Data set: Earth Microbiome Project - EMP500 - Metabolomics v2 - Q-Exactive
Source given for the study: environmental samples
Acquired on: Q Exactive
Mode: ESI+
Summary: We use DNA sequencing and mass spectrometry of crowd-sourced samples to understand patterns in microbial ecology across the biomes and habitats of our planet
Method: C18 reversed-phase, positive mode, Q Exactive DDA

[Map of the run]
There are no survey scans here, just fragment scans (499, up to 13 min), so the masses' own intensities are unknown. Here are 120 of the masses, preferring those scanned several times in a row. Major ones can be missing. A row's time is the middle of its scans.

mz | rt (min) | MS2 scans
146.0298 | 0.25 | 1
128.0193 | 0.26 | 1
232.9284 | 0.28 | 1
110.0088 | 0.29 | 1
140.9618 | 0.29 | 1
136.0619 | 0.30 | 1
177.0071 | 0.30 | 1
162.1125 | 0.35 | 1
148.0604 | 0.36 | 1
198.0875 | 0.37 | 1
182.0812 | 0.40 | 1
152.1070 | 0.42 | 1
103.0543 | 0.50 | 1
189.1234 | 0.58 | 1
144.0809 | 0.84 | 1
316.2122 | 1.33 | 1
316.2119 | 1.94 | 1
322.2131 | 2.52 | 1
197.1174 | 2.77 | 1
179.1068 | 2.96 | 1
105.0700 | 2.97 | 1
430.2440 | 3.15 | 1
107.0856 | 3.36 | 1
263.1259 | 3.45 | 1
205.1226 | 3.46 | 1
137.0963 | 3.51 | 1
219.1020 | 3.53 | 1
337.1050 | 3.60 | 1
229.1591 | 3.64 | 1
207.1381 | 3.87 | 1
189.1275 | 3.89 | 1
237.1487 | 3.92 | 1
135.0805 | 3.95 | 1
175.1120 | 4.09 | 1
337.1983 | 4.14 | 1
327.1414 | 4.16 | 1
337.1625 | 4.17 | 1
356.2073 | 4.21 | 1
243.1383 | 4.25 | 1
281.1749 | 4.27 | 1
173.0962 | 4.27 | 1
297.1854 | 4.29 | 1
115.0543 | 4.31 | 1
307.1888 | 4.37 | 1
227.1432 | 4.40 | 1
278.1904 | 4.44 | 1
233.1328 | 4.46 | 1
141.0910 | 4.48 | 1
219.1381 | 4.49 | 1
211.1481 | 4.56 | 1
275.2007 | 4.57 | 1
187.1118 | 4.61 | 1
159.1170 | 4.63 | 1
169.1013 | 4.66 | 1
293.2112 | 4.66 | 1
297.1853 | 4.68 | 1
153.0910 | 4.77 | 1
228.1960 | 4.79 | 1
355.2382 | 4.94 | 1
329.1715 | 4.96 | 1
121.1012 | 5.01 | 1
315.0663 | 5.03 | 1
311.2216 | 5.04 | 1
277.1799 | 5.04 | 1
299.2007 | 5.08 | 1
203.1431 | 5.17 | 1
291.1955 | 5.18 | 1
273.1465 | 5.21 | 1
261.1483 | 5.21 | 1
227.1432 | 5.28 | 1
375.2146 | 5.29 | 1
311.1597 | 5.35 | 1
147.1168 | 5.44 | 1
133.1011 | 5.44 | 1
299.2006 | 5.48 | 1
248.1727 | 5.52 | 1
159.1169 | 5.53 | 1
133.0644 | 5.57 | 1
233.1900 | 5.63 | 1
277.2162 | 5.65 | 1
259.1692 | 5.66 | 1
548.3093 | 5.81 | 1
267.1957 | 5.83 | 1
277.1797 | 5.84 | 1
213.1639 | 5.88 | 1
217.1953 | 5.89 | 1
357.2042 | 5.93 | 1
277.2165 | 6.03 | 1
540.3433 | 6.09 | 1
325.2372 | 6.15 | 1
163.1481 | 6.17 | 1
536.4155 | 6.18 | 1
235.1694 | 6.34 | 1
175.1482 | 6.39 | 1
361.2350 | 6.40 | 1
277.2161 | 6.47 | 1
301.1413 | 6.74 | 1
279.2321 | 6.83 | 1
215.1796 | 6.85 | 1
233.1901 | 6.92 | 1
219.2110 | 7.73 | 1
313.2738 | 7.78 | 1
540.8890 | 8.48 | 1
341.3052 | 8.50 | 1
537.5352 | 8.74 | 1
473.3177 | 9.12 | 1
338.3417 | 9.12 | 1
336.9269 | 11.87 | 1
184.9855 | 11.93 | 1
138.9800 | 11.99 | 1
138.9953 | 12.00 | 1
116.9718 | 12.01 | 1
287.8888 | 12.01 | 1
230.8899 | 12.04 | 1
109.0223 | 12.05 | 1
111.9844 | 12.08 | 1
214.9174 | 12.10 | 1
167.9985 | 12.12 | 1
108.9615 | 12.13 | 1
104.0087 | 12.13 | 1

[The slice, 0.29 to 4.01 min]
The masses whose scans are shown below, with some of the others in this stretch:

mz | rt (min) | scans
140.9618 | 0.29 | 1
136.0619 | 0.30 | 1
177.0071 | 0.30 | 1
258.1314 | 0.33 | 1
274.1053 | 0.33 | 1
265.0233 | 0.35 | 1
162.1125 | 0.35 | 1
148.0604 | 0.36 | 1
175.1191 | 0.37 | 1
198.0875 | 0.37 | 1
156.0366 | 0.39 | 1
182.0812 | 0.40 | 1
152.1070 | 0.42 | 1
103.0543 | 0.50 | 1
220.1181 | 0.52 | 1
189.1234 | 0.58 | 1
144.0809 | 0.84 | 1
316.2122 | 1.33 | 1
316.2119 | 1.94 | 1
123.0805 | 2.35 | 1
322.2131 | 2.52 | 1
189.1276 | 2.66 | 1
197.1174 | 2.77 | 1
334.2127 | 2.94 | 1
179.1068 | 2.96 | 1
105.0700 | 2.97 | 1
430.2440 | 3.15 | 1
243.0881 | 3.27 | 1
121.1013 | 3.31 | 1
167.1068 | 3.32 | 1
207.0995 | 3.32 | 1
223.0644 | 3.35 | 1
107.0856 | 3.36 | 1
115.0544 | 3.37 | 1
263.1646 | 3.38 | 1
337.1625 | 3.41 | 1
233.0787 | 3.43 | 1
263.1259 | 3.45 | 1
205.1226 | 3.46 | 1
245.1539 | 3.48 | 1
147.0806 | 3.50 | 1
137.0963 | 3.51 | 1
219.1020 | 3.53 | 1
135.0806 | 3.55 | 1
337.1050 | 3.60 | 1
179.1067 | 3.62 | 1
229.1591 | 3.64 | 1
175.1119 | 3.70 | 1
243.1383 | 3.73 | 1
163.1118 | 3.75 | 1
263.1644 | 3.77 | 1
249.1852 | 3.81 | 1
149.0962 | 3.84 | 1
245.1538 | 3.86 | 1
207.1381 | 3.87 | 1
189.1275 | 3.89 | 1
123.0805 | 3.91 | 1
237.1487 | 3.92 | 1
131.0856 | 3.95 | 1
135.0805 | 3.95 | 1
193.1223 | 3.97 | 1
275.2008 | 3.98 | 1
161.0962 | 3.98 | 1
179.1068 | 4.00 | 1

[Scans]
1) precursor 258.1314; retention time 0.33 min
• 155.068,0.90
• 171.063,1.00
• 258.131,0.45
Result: Composition C10H21NNaO5+; not identified further. This ion alone may not settle the call.
Annotated peaks: 258.131 C10H21NNaO5+ precursor | 171.063 C6H12NaO4+ loss of C4H9NO | 155.068 C6H12NaO3+

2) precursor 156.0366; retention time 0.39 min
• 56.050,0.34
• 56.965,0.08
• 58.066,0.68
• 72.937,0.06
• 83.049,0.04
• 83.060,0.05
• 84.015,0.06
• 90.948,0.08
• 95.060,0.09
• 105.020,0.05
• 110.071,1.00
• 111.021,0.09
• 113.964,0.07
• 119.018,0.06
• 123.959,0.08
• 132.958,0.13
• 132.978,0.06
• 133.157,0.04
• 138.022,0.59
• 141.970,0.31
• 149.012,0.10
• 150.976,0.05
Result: Low-mass fragments fit 95.060 C5H7N2+.

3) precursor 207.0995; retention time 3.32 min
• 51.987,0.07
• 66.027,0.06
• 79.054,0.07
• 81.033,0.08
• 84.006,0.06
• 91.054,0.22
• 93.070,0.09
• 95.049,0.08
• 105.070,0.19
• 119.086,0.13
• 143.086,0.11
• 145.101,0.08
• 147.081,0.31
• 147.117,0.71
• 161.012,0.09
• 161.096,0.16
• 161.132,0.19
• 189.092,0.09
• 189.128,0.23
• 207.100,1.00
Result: Best ion formula, uncertain: C10H16NaO3+. The call may need more than this one scan.

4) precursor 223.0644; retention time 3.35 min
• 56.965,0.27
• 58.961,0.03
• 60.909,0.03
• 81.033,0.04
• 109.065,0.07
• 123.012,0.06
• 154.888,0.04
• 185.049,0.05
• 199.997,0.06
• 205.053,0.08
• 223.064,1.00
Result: Losses from the precursor: H2O to 205.053. Low-mass fragments fit 109.065 C7H9O+, 81.033 C5H5O+.

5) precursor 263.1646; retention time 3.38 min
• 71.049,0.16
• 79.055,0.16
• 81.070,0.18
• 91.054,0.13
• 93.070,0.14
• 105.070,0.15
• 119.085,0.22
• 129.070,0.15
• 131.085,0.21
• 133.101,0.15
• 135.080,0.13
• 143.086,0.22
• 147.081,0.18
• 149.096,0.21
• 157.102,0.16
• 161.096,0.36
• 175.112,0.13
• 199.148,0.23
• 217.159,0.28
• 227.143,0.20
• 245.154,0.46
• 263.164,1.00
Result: Composition C16H23O3+; not identified further.
Annotated peaks: 263.164 C16H23O3+ precursor | 245.154 C16H21O2+ loss of H2O | 227.143 C16H19O+ loss of 2 H2O | 217.159 C15H21O+ loss of CH2O2 | 199.148 C15H19+ loss of CH2O2 + H2O | 175.112 C12H15O+ loss of C4H8O2 | 161.096 C11H13O+ | 157.102 C12H13+ | 149.096 C10H13O+ | 147.081 C10H11O+ | 143.086 C11H11+ | 135.080 C9H11O+ | 133.101 C10H13+ | 131.085 C10H11+ | 129.070 C10H9+ | 119.085 C9H11+ | 105.070 C8H9+ | 93.070 C7H9+ | 91.054 C7H7+ | 81.070 C6H9+ | 79.055 C6H7+ | 71.049 C4H7O+

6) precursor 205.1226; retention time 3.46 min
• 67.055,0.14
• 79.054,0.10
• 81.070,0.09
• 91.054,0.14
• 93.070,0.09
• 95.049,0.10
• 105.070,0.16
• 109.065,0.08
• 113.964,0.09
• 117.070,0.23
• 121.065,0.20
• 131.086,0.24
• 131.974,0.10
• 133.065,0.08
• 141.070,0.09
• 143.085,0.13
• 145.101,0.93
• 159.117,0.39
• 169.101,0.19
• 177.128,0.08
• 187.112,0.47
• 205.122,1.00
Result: Composition C13H17O2+; not identified further.
Annotated peaks: 205.122 C13H17O2+ precursor | 187.112 C13H15O+ loss of H2O | 177.128 C12H17O+ loss of CO | 169.101 C13H13+ loss of 2 H2O | 159.117 C12H15+ loss of CH2O2 | 145.101 C11H13+ loss of C2H4O2 | 143.085 C11H11+ loss of C2H6O2 | 141.070 C11H9+ | 133.065 C9H9O+ loss of C4H8O | 131.086 C10H11+ loss of C3H6O2 | 121.065 C8H9O+ loss of C5H8O | 117.070 C9H9+ loss of C4H8O2 | 109.065 C7H9O+ loss of C6H8O | 105.070 C8H9+ | 95.049 C6H7O+ | 93.070 C7H9+ | 91.054 C7H7+ | 81.070 C6H9+ | 79.054 C6H7+ | 67.055 C5H7+

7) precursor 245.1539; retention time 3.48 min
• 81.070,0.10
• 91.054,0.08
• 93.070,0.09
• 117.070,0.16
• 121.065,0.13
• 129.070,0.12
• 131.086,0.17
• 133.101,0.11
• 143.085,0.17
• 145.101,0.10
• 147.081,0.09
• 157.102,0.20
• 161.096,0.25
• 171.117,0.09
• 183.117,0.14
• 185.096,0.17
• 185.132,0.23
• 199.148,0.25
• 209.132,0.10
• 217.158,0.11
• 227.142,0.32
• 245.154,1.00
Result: Composition C16H21O2+; not identified further.
Annotated peaks: 245.154 C16H21O2+ precursor | 227.142 C16H19O+ loss of H2O | 217.158 C15H21O+ loss of CO | 209.132 C16H17+ loss of 2 H2O | 199.148 C15H19+ loss of CH2O2 | 185.132 C14H17+ loss of C2H4O2 | 185.096 C13H13O+ loss of C3H8O | 183.117 C14H15+ loss of C2H6O2 | 171.117 C13H15+ loss of C3H6O2 | 161.096 C11H13O+ loss of C5H8O | 157.102 C12H13+ loss of C4H8O2 | 147.081 C10H11O+ loss of C6H10O | 145.101 C11H13+ | 143.085 C11H11+ | 133.101 C10H13+ | 131.086 C10H11+ | 129.070 C10H9+ | 121.065 C8H9O+ | 117.070 C9H9+ | 93.070 C7H9+ | 91.054 C7H7+ | 81.070 C6H9+

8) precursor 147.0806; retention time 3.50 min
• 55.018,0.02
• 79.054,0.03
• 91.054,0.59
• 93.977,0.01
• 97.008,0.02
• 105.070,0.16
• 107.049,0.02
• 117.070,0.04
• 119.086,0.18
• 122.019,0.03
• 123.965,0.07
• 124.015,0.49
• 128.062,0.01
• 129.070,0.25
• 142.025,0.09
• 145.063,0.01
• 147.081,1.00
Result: Composition C10H11O+; not identified further.
Annotated peaks: 147.081 C10H11O+ precursor | 129.070 C10H9+ loss of H2O | 119.086 C9H11+ loss of CO | 117.070 C9H9+ loss of CH2O | 105.070 C8H9+ loss of C2H2O | 91.054 C7H7+ loss of C3H4O | 79.054 C6H7+ loss of C4H4O

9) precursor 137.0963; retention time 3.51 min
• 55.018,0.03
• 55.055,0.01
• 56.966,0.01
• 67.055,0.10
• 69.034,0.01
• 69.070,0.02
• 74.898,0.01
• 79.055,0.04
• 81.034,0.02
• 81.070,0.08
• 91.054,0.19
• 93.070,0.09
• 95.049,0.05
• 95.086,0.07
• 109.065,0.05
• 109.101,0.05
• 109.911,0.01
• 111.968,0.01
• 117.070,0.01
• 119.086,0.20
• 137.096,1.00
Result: Composition C9H13O+; not identified further.
Annotated peaks: 137.096 C9H13O+ precursor | 119.086 C9H11+ loss of H2O | 109.101 C8H13+ loss of CO | 109.065 C7H9O+ loss of C2H4 | 95.086 C7H11+ loss of C2H2O | 95.049 C6H7O+ loss of C3H6 | 93.070 C7H9+ loss of C2H4O | 91.054 C7H7+ loss of C2H6O | 81.070 C6H9+ loss of C3H4O | 81.034 C5H5O+ loss of C4H8 | 79.055 C6H7+ loss of C3H6O | 69.070 C5H9+ loss of C4H4O | 69.034 C4H5O+ loss of C5H8 | 67.055 C5H7+ loss of C4H6O | 55.055 C4H7+ loss of C5H6O | 55.018 C3H3O+ loss of C6H10
Chance of each structure for C9H12O [M+H]+: 1-(cyclopenten-1-yl)but-3-en-2-one, C=CC(=O)CC1=CCCC1: 0.06 | nonatrienal, CCC=CC=CC=CC=O: 0.05 | not listed: 0.89

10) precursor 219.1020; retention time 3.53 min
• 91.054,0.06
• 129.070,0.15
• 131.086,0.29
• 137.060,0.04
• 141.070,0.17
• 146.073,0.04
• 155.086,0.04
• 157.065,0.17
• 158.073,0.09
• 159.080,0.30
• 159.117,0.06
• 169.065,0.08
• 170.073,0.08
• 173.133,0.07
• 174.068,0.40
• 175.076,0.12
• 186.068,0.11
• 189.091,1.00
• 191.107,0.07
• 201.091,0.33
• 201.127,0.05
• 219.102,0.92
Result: Composition C13H15O3+; not identified further.
Annotated peaks: 219.102 C13H15O3+ precursor | 201.091 C13H13O2+ loss of H2O | 191.107 C12H15O2+ loss of CO | 189.091 C12H13O2+ loss of CH2O | 186.068 C12H10O2+• | 175.076 C11H11O2+ loss of C2H4O | 174.068 C11H10O2+• | 169.065 C12H9O+ | 159.080 C11H11O+ loss of C2H4O2 | 157.065 C11H9O+ loss of C2H6O2 | 155.086 C12H11+ loss of CH2O2 + H2O | 141.070 C11H9+ loss of C2H6O3 | 137.060 C8H9O2+ loss of C5H6O | 131.086 C10H11+ loss of C3H4O3 | 129.070 C10H9+ loss of C3H6O3 | 91.054 C7H7+

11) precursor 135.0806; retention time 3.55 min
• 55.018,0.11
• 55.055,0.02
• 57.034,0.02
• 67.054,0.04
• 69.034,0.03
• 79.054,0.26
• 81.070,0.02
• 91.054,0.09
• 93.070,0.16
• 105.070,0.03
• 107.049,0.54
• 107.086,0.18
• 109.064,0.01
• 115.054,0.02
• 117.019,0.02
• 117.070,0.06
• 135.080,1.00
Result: Composition C9H11O+; not identified further.
Annotated peaks: 135.080 C9H11O+ precursor | 117.070 C9H9+ loss of H2O | 107.086 C8H11+ loss of CO | 107.049 C7H7O+ loss of C2H4 | 105.070 C8H9+ loss of CH2O | 93.070 C7H9+ loss of C2H2O | 91.054 C7H7+ loss of C2H4O | 79.054 C6H7+ loss of C3H4O | 69.034 C4H5O+ loss of C5H6 | 67.054 C5H7+ loss of C4H4O | 55.018 C3H3O+ loss of C6H8

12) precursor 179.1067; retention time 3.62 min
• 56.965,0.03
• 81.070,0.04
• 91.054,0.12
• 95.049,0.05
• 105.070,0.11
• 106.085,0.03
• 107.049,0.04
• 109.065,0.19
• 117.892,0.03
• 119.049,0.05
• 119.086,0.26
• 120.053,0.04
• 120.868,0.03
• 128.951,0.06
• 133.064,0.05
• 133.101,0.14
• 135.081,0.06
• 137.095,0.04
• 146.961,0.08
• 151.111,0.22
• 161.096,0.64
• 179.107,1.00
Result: C11H15O2+; most likely C11H14O2 as [M+H]+. No structure assigned.
Annotated peaks: 179.107 C11H15O2+ precursor | 161.096 C11H13O+ loss of H2O | 151.111 C10H15O+ loss of CO | 137.095 C9H13O+ loss of C2H2O | 135.081 C9H11O+ loss of C2H4O | 133.101 C10H13+ loss of CH2O2 | 133.064 C9H9O+ loss of C2H6O | 119.086 C9H11+ loss of C2H4O2 | 119.049 C8H7O+ loss of C3H8O | 109.065 C7H9O+ loss of C4H6O | 107.049 C7H7O+ loss of C4H8O | 105.070 C8H9+ loss of C3H6O2 | 95.049 C6H7O+ loss of C5H8O | 91.054 C7H7+ loss of C4H8O2 | 81.070 C6H9+ loss of C5H6O2

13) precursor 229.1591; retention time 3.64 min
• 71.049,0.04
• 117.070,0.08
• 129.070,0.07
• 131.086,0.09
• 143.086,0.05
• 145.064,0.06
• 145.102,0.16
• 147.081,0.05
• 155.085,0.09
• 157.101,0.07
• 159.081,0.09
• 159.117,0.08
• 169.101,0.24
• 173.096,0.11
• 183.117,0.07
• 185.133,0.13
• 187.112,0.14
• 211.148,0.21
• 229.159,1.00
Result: Composition C16H21O+; not identified further.
Annotated peaks: 229.159 C16H21O+ precursor | 211.148 C16H19+ loss of H2O | 187.112 C13H15O+ loss of C3H6 | 185.133 C14H17+ loss of C2H4O | 183.117 C14H15+ loss of C2H6O | 173.096 C12H13O+ loss of C4H8 | 169.101 C13H13+ loss of C3H8O | 159.117 C12H15+ loss of C4H6O | 159.081 C11H11O+ loss of C5H10 | 157.101 C12H13+ loss of C4H8O | 155.085 C12H11+ loss of C4H10O | 145.102 C11H13+ loss of C5H8O | 145.064 C10H9O+ loss of C6H12 | 143.086 C11H11+ loss of C5H10O | 131.086 C10H11+ loss of C6H10O | 129.070 C10H9+ | 117.070 C9H9+ | 71.049 C4H7O+

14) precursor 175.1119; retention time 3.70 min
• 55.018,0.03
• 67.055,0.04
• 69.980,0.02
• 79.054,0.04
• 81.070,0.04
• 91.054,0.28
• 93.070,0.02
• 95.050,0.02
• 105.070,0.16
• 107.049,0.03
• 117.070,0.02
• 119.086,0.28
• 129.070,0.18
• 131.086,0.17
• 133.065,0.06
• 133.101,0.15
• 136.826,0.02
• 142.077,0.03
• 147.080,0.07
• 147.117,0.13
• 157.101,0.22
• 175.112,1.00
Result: Composition C12H15O+; not identified further.
Annotated peaks: 175.112 C12H15O+ precursor | 157.101 C12H13+ loss of H2O | 147.117 C11H15+ loss of CO | 147.080 C10H11O+ loss of C2H4 | 133.101 C10H13+ loss of C2H2O | 133.065 C9H9O+ loss of C3H6 | 131.086 C10H11+ loss of C2H4O | 129.070 C10H9+ loss of C2H6O | 119.086 C9H11+ loss of C3H4O | 117.070 C9H9+ loss of C3H6O | 107.049 C7H7O+ loss of C5H8 | 105.070 C8H9+ loss of C4H6O | 95.050 C6H7O+ loss of C6H8 | 93.070 C7H9+ loss of C5H6O | 91.054 C7H7+ loss of C5H8O | 81.070 C6H9+ loss of C6H6O | 79.054 C6H7+ loss of C6H8O | 67.055 C5H7+ | 55.018 C3H3O+

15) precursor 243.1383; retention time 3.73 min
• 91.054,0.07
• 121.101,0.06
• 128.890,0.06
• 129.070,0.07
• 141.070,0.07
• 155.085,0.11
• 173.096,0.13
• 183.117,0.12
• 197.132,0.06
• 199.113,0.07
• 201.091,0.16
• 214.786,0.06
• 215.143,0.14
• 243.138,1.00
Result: Composition C16H19O2+; not identified further.
Annotated peaks: 243.138 C16H19O2+ precursor | 215.143 C15H19O+ loss of CO | 201.091 C13H13O2+ loss of C3H6 | 197.132 C15H17+ loss of CH2O2 | 183.117 C14H15+ loss of C2H4O2 | 173.096 C12H13O+ loss of C4H6O | 155.085 C12H11+ loss of C4H8O2 | 141.070 C11H9+ | 129.070 C10H9+ | 121.101 C9H13+ | 91.054 C7H7+

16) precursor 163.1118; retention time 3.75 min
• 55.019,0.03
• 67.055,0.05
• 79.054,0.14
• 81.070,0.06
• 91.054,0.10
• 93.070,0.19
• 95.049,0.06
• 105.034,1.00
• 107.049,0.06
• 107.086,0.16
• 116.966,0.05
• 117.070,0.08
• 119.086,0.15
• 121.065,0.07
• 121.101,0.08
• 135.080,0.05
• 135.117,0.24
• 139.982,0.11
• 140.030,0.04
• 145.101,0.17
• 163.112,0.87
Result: Composition C11H15O+; not identified further.
Annotated peaks: 163.112 C11H15O+ precursor | 145.101 C11H13+ loss of H2O | 135.117 C10H15+ loss of CO | 135.080 C9H11O+ loss of C2H4 | 121.101 C9H13+ loss of C2H2O | 121.065 C8H9O+ loss of C3H6 | 119.086 C9H11+ loss of C2H4O | 117.070 C9H9+ loss of C2H6O | 107.086 C8H11+ loss of C3H4O | 107.049 C7H7O+ loss of C4H8 | 105.034 C7H5O+ loss of C4H10 | 95.049 C6H7O+ loss of C5H8 | 93.070 C7H9+ loss of C4H6O | 91.054 C7H7+ loss of C4H8O | 81.070 C6H9+ loss of C5H6O | 79.054 C6H7+ loss of C5H8O | 67.055 C5H7+ loss of C6H8O

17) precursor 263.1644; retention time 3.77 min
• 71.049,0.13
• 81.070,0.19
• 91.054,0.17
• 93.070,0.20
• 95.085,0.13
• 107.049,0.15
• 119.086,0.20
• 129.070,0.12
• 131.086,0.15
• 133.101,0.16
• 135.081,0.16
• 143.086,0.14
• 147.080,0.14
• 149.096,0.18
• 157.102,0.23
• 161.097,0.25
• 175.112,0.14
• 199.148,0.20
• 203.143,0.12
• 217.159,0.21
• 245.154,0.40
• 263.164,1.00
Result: Composition C16H23O3+; not identified further.
Annotated peaks: 263.164 C16H23O3+ precursor | 245.154 C16H21O2+ loss of H2O | 217.159 C15H21O+ loss of CH2O2 | 203.143 C14H19O+ loss of C2H4O2 | 199.148 C15H19+ loss of CH2O2 + H2O | 175.112 C12H15O+ loss of C4H8O2 | 161.097 C11H13O+ | 157.102 C12H13+ | 149.096 C10H13O+ | 147.080 C10H11O+ | 143.086 C11H11+ | 135.081 C9H11O+ | 133.101 C10H13+ | 131.086 C10H11+ | 129.070 C10H9+ | 119.086 C9H11+ | 107.049 C7H7O+ | 95.085 C7H11+ | 93.070 C7H9+ | 91.054 C7H7+ | 81.070 C6H9+ | 71.049 C4H7O+

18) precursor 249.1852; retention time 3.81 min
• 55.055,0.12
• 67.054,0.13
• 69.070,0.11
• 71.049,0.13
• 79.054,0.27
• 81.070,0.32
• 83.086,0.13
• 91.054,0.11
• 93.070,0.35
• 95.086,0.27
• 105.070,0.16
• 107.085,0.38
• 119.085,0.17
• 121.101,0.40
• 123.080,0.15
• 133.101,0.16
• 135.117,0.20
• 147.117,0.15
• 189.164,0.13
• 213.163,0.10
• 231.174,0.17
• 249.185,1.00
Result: Composition C16H25O2+; not identified further.
Annotated peaks: 249.185 C16H25O2+ precursor | 231.174 C16H23O+ loss of H2O | 213.163 C16H21+ loss of 2 H2O | 189.164 C14H21+ loss of C2H4O2 | 147.117 C11H15+ | 135.117 C10H15+ | 133.101 C10H13+ | 123.080 C8H11O+ | 121.101 C9H13+ | 119.085 C9H11+ | 107.085 C8H11+ | 105.070 C8H9+ | 95.086 C7H11+ | 93.070 C7H9+ | 91.054 C7H7+ | 83.086 C6H11+ | 81.070 C6H9+ | 79.054 C6H7+ | 71.049 C4H7O+ | 69.070 C5H9+ | 67.054 C5H7+ | 55.055 C4H7+

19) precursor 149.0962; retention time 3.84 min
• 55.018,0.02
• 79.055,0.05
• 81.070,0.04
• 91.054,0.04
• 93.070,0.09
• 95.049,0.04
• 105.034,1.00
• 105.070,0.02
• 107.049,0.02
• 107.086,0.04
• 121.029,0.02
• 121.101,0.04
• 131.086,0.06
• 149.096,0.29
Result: Composition C10H13O+; not identified further.
Annotated peaks: 149.096 C10H13O+ precursor | 131.086 C10H11+ loss of H2O | 105.034 C7H5O+ loss of C3H8 | 95.049 C6H7O+ loss of C4H6 | 93.070 C7H9+ loss of C3H4O | 79.055 C6H7+ loss of C4H6O

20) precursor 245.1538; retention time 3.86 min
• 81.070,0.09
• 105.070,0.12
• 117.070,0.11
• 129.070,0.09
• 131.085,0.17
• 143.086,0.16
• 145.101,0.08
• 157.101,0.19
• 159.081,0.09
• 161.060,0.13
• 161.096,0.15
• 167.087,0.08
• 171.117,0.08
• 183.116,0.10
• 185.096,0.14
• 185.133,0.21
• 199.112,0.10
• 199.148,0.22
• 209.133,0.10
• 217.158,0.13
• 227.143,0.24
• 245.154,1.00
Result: Composition C16H21O2+; not identified further.
Annotated peaks: 245.154 C16H21O2+ precursor | 227.143 C16H19O+ loss of H2O | 217.158 C15H21O+ loss of CO | 209.133 C16H17+ loss of 2 H2O | 199.148 C15H19+ loss of CH2O2 | 199.112 C14H15O+ loss of C2H6O | 185.133 C14H17+ loss of C2H4O2 | 185.096 C13H13O+ loss of C3H8O | 183.116 C14H15+ loss of C2H6O2 | 171.117 C13H15+ loss of C3H6O2 | 161.096 C11H13O+ loss of C5H8O | 161.060 C10H9O2+ loss of C6H12 | 159.081 C11H11O+ loss of C5H10O | 157.101 C12H13+ loss of C4H8O2 | 145.101 C11H13+ | 143.086 C11H11+ | 131.085 C10H11+ | 129.070 C10H9+ | 117.070 C9H9+ | 105.070 C8H9+ | 81.070 C6H9+

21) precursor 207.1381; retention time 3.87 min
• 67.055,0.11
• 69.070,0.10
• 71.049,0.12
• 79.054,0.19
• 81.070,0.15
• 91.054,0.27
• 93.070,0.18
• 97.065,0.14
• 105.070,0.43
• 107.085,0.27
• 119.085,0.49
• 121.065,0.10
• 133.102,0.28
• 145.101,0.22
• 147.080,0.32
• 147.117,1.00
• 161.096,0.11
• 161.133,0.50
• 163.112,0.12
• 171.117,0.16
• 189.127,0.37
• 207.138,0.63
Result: Composition C13H19O2+; not identified further.
Annotated peaks: 207.138 C13H19O2+ precursor | 189.127 C13H17O+ loss of H2O | 171.117 C13H15+ loss of 2 H2O | 163.112 C11H15O+ loss of C2H4O | 161.133 C12H17+ loss of CH2O2 | 161.096 C11H13O+ loss of C2H6O | 147.117 C11H15+ loss of C2H4O2 | 147.080 C10H11O+ loss of C3H8O | 145.101 C11H13+ loss of C2H6O2 | 133.102 C10H13+ loss of C3H6O2 | 121.065 C8H9O+ loss of C5H10O | 119.085 C9H11+ loss of C4H8O2 | 107.085 C8H11+ | 105.070 C8H9+ | 97.065 C6H9O+ | 93.070 C7H9+ | 91.054 C7H7+ | 81.070 C6H9+ | 79.054 C6H7+ | 71.049 C4H7O+ | 69.070 C5H9+ | 67.055 C5H7+

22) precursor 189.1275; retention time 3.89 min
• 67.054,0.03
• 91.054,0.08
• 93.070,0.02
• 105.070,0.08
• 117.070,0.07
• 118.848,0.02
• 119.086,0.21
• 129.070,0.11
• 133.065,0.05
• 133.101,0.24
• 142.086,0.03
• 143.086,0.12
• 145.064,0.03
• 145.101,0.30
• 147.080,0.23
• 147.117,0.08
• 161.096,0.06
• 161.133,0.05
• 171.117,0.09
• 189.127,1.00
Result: Composition C13H17O+; not identified further.
Annotated peaks: 189.127 C13H17O+ precursor | 171.117 C13H15+ loss of H2O | 161.133 C12H17+ loss of CO | 161.096 C11H13O+ loss of C2H4 | 147.117 C11H15+ loss of C2H2O | 147.080 C10H11O+ loss of C3H6 | 145.101 C11H13+ loss of C2H4O | 145.064 C10H9O+ loss of C3H8 | 143.086 C11H11+ loss of C2H6O | 133.101 C10H13+ loss of C3H4O | 133.065 C9H9O+ loss of C4H8 | 129.070 C10H9+ loss of C3H8O | 119.086 C9H11+ loss of C4H6O | 117.070 C9H9+ loss of C4H8O | 105.070 C8H9+ loss of C5H8O | 93.070 C7H9+ loss of C6H8O | 91.054 C7H7+ loss of C6H10O | 67.054 C5H7+

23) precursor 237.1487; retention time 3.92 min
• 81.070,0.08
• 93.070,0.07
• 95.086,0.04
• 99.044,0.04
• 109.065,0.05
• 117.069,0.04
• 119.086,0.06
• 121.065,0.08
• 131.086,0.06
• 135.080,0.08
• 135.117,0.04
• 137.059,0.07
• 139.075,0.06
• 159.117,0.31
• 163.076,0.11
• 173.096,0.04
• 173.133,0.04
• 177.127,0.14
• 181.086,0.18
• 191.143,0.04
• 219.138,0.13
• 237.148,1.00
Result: Composition C14H21O3+; not identified further.
Annotated peaks: 237.148 C14H21O3+ precursor | 219.138 C14H19O2+ loss of H2O | 191.143 C13H19O+ loss of CH2O2 | 181.086 C10H13O3+ loss of C4H8 | 177.127 C12H17O+ loss of C2H4O2 | 173.133 C13H17+ loss of CH2O2 + H2O | 173.096 C12H13O+ | 163.076 C10H11O2+ loss of C4H10O | 159.117 C12H15+ loss of C2H6O3 | 139.075 C8H11O2+ loss of C6H10O | 137.059 C8H9O2+ | 135.117 C10H15+ | 135.080 C9H11O+ | 131.086 C10H11+ | 121.065 C8H9O+ | 119.086 C9H11+ | 117.069 C9H9+ | 109.065 C7H9O+ | 99.044 C5H7O2+ | 95.086 C7H11+ | 93.070 C7H9+ | 81.070 C6H9+

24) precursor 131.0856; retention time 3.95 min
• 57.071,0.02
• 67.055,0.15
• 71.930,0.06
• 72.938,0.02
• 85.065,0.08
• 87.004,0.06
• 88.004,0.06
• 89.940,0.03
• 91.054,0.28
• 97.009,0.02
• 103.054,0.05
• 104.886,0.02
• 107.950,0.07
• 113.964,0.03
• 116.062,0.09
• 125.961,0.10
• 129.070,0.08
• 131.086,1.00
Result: Composition C10H11+; not identified further. May be an in-source fragment.
Annotated peaks: 131.086 C10H11+ precursor | 116.062 C9H8+• | 103.054 C8H7+ loss of C2H4 | 91.054 C7H7+ loss of C3H4 | 67.055 C5H7+ loss of C5H4

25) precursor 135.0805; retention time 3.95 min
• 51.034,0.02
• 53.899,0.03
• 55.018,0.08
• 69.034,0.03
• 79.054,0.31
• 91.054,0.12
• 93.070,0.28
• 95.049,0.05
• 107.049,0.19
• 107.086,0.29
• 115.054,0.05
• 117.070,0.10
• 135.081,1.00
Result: Composition C9H11O+; not identified further.
Annotated peaks: 135.081 C9H11O+ precursor | 117.070 C9H9+ loss of H2O | 107.086 C8H11+ loss of CO | 107.049 C7H7O+ loss of C2H4 | 95.049 C6H7O+ loss of C3H4 | 93.070 C7H9+ loss of C2H2O | 91.054 C7H7+ loss of C2H4O | 79.054 C6H7+ loss of C3H4O | 69.034 C4H5O+ loss of C5H6 | 55.018 C3H3O+ loss of C6H8

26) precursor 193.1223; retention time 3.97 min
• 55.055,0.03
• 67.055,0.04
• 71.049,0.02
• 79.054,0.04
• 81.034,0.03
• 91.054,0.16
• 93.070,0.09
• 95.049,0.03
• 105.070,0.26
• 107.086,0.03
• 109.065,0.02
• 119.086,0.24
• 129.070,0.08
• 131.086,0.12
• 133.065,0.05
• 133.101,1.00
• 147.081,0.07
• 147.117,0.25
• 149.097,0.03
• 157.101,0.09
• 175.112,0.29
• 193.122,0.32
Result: Composition C12H17O2+; not identified further.
Annotated peaks: 193.122 C12H17O2+ precursor | 175.112 C12H15O+ loss of H2O | 157.101 C12H13+ loss of 2 H2O | 147.117 C11H15+ loss of CH2O2 | 147.081 C10H11O+ loss of C2H6O | 133.101 C10H13+ loss of C2H4O2 | 133.065 C9H9O+ loss of C3H8O | 131.086 C10H11+ loss of C2H6O2 | 129.070 C10H9+ | 119.086 C9H11+ loss of C3H6O2 | 105.070 C8H9+ loss of C4H8O2 | 93.070 C7H9+ | 91.054 C7H7+

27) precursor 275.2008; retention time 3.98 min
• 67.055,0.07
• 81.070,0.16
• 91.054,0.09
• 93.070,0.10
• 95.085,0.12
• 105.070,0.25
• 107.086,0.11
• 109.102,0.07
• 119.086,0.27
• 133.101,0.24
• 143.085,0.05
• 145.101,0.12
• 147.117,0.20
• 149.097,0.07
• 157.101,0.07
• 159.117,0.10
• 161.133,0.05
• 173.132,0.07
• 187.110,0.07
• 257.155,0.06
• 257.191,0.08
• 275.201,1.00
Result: Composition C18H27O2+; not identified further. Likely class: Fatty Acyls.
Annotated peaks: 275.201 C18H27O2+ precursor | 257.191 C18H25O+ loss of H2O | 173.132 C13H17+ | 161.133 C12H17+ | 159.117 C12H15+ | 157.101 C12H13+ | 149.097 C10H13O+ | 147.117 C11H15+ | 145.101 C11H13+ | 143.085 C11H11+ | 133.101 C10H13+ | 119.086 C9H11+ | 109.102 C8H13+ | 107.086 C8H11+ | 105.070 C8H9+ | 95.085 C7H11+ | 93.070 C7H9+ | 91.054 C7H7+ | 81.070 C6H9+ | 67.055 C5H7+

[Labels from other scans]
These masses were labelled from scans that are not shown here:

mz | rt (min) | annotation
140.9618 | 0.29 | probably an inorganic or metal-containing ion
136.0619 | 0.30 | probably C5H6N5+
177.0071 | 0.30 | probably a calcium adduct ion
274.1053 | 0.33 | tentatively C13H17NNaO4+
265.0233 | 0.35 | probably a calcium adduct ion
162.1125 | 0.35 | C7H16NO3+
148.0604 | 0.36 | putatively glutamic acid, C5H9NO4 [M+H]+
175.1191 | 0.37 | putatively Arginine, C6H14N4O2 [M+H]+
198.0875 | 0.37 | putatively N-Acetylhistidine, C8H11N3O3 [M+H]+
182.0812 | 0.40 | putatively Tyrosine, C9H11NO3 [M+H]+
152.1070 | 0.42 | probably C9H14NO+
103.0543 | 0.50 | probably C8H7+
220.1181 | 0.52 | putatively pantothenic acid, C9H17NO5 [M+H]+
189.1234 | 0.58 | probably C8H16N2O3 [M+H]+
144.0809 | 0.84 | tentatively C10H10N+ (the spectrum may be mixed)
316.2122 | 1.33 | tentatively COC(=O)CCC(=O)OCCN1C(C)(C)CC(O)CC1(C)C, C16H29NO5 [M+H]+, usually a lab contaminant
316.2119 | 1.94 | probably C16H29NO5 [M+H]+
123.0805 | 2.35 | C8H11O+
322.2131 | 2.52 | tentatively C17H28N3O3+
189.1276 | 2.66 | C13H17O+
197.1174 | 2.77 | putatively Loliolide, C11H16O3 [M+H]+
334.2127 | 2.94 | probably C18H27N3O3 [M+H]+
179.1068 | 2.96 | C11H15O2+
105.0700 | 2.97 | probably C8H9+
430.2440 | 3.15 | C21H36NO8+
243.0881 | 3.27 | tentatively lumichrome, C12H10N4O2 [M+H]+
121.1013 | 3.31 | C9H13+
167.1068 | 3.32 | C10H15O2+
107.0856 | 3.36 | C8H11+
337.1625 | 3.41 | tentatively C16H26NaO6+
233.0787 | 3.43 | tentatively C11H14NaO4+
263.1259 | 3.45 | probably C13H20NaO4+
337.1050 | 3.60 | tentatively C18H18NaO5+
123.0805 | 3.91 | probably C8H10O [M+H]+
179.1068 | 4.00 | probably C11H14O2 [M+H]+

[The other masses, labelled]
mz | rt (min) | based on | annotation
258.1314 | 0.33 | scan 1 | probably C10H21NNaO5+
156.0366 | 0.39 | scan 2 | unlabelled
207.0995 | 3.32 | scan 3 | tentatively C10H16NaO3+
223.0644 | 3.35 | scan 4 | unlabelled
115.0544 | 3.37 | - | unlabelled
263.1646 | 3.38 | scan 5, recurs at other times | C16H23O3+ (perhaps background, or a peak's tail)
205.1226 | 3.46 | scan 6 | C13H17O2+
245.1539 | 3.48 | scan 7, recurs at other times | C16H21O2+ (perhaps background, or a peak's tail)
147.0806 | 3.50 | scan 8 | C10H11O+
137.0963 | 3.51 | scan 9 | C9H13O+
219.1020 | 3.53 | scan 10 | C13H15O3+
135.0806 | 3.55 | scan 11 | C9H11O+
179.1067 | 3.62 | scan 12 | probably C11H14O2 [M+H]+
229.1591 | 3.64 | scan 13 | C16H21O+
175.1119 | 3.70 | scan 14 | C12H15O+
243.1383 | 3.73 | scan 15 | C16H19O2+
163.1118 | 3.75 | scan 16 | C11H15O+
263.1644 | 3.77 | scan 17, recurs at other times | C16H23O3+ (perhaps background, or a peak's tail)
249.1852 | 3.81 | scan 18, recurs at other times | C16H25O2+ (perhaps background, or a peak's tail)
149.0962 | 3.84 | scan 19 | C10H13O+
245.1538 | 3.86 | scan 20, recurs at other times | C16H21O2+ (perhaps background, or a peak's tail)
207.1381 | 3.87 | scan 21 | C13H19O2+
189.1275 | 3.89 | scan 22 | C13H17O+
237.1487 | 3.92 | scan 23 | C14H21O3+
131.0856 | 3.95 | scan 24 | C10H11+
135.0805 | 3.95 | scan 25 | C9H11O+
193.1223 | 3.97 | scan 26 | C12H17O2+
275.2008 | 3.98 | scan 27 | C18H27O2+
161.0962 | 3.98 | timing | probably [M+H-H2O]+ of the molecule that gives 179.1068 (C11H14O2)

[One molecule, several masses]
- At 4.00 min, 2 masses probably come from one molecule, C11H14O2: 179.1068 [M+H]+ and 161.0962 [M+H-H2O]+.